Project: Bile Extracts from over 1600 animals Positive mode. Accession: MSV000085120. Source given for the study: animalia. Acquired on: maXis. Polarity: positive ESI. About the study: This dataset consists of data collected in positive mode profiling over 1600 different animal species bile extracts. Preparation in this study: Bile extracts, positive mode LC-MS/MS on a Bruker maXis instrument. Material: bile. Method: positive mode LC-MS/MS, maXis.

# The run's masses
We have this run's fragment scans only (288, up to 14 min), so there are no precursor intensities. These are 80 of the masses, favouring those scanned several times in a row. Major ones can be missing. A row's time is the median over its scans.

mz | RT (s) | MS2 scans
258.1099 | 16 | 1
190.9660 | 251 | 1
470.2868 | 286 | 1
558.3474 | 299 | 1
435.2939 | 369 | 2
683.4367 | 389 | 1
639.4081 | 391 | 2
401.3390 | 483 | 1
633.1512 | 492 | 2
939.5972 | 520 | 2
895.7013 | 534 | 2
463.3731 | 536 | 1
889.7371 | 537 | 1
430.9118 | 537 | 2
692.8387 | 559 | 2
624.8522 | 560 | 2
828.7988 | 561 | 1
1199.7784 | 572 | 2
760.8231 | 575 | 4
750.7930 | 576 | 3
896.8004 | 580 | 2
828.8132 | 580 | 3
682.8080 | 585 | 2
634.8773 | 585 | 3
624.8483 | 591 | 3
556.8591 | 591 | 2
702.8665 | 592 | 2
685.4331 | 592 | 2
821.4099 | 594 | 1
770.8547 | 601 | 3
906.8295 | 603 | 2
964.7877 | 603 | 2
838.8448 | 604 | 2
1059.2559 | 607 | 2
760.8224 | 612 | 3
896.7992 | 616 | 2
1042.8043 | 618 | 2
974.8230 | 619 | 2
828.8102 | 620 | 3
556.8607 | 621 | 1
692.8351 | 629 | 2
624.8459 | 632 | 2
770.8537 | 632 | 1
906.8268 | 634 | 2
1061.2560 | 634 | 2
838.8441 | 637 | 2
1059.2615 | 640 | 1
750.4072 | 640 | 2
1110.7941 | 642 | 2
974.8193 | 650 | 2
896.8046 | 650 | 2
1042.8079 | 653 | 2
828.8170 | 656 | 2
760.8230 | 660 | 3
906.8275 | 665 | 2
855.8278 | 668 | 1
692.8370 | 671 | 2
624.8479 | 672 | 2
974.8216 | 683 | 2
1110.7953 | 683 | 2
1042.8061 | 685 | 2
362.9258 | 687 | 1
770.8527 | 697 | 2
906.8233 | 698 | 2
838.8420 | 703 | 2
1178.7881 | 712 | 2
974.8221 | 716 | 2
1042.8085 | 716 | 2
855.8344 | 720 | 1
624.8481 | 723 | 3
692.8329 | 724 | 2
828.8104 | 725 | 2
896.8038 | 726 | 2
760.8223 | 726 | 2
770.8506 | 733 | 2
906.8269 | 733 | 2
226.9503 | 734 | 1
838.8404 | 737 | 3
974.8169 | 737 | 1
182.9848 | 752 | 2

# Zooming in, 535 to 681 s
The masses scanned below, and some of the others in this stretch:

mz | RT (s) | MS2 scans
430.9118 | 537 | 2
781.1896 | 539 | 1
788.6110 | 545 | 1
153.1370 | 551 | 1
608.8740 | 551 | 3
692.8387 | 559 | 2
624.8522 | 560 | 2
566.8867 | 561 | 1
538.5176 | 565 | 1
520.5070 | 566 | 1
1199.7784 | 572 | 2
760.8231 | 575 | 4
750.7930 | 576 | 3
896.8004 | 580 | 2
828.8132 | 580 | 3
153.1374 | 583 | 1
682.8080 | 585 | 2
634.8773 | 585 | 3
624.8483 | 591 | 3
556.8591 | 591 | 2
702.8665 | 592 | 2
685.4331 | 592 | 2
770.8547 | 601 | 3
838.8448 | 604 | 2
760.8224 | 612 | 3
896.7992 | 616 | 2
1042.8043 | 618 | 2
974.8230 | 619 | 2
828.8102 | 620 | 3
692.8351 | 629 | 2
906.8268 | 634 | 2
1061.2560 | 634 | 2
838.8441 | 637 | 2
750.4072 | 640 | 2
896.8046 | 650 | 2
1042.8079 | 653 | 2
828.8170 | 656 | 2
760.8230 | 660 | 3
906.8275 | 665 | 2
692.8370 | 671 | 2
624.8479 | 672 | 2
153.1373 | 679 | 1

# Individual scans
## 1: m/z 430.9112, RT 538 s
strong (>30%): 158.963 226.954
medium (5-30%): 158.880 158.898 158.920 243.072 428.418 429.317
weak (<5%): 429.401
Reads as salt cluster ion. Confidence 0.80.

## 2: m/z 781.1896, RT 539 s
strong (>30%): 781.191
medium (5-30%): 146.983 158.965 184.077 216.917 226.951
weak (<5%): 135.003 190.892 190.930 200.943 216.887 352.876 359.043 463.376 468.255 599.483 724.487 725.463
Reads as siloxane background ion. This scan alone may not settle the call. Confidence 0.93.

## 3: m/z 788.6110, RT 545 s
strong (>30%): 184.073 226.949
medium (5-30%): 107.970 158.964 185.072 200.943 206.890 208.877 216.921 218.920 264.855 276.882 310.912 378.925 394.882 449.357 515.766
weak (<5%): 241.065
phosphatidylcholine; PC 36:1; C44H86NO8P; [M+H]+.
Fragment ions: 184.073 C5H15NO4P+

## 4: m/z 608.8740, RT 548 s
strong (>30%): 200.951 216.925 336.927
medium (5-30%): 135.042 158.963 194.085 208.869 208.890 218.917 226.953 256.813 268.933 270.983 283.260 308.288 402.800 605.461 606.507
Reads as inorganic or metal-containing ion. Confidence 0.80.

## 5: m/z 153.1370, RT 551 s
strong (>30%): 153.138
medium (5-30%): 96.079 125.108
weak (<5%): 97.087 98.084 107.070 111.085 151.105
Best ion formula, uncertain: C9H17N2+. Confidence 0.90.
Fragment ions: 96.079 C6H10N+ loss of C3H7N; 125.108 C7H13N2+ loss of C2H4; 153.138 C9H17N2+ (precursor)

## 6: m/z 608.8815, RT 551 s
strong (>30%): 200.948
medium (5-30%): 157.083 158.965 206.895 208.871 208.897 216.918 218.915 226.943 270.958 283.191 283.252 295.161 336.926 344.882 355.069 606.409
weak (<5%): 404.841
Reads as inorganic or metal-containing ion. This scan alone may not settle the call. Confidence 0.78.

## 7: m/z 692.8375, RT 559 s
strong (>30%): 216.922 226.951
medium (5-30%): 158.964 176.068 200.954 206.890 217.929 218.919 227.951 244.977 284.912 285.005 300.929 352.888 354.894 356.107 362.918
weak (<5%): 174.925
Reads as inorganic or metal-containing ion. Confidence 0.80.

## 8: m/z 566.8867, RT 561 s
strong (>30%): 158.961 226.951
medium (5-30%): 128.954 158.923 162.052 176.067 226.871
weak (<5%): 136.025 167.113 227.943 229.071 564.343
Reads as salt cluster ion. Confidence 0.86.

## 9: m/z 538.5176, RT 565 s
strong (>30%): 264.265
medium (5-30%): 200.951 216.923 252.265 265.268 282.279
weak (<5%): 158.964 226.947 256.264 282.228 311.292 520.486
[M+H]+ of Cer 18:1;O2/16:0, C34H67NO3 (rule-based lipid annotation).
Fragment ions: 282.279 C18H36NO+

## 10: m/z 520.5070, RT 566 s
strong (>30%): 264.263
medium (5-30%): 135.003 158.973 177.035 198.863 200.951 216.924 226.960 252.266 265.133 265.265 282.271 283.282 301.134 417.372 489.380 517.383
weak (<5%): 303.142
Comes out with scan 9, and the two masses fit one molecule, C34H67NO3, as [M+H]+ there and [M+H-H2O]+ here. That would make the ion C34H66NO2+.

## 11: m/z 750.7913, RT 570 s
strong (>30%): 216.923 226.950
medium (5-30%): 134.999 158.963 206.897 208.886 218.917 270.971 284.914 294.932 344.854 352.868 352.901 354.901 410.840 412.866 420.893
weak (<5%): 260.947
Reads as salt cluster ion (C9H9O18Cl2Na12+). Confidence 0.58.

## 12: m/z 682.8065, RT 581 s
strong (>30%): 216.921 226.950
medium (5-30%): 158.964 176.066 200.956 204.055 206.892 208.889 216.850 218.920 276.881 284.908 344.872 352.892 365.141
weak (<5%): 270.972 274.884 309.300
Reads as inorganic or metal-containing ion. Confidence 0.80.

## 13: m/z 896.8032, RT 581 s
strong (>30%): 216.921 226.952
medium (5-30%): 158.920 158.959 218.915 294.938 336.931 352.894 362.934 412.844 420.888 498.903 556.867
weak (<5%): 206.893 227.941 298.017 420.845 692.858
Reads as salt cluster ion (C11H13N2O26Na10K2+). Confidence 0.59.

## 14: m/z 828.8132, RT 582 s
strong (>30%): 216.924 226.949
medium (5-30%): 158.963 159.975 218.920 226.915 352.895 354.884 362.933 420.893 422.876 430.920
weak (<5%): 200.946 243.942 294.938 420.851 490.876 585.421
Reads as salt cluster ion (C11H11O22ClNa13+). This scan alone may not settle the call. Confidence 0.78.

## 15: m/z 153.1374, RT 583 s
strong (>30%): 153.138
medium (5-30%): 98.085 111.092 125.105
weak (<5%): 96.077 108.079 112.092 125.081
Ion formula C9H17N2+; adduct and structure open. This scan alone may not settle the call.

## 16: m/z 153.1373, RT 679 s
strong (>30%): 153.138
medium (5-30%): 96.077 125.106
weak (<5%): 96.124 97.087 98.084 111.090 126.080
Ion formula C9H17N2+; adduct and structure open. Confidence 0.92.
Fragment ions: 111.090 C6H11N2+ loss of C3H6; 125.106 C7H13N2+ loss of C2H4; 153.138 C9H17N2+ (precursor)

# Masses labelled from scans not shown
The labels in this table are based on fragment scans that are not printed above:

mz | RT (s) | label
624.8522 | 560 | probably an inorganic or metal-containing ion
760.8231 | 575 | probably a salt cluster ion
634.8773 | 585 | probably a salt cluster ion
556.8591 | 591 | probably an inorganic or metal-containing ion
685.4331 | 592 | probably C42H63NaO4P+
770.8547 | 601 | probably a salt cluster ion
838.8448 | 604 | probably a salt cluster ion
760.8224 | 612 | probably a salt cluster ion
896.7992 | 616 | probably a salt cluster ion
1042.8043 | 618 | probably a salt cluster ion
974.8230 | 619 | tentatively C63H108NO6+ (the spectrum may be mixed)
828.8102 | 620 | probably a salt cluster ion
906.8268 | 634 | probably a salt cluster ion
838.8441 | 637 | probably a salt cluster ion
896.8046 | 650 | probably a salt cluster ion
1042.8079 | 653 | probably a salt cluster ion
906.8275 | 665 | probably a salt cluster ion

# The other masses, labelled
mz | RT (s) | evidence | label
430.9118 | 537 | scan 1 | probably a salt cluster ion
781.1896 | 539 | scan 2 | probably a siloxane background ion
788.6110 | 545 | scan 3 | PC 36:1, C44H86NO8P [M+H]+
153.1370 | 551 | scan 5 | tentatively C9H17N2+
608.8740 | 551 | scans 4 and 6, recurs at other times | probably an inorganic or metal-containing ion (perhaps background, or a peak's tail)
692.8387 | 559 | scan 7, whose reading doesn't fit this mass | unassigned
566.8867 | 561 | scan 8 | probably a salt cluster ion
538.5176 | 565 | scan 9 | Cer 18:1;O2/16:0, C34H67NO3 [M+H]+
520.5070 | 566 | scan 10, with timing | probably [M+H-H2O]+ of the molecule that gives 538.5176 (Cer 18:1;O2/16:0)
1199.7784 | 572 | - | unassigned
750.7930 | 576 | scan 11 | probably a salt cluster ion
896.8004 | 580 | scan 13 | probably a salt cluster ion
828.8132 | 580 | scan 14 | probably a salt cluster ion
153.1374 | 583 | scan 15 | probably C9H17N2+
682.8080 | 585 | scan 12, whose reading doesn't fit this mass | unassigned
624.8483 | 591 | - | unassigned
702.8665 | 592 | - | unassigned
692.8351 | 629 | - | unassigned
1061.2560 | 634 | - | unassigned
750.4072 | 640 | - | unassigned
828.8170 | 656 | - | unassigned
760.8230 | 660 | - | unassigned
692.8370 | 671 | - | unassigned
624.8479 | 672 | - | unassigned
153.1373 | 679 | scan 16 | C9H17N2+

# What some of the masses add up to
- At 565 s, 2 masses probably come from one molecule, Cer 18:1;O2/16:0 (C34H67NO3): 538.5176 [M+H]+ and 520.5070 [M+H-H2O]+.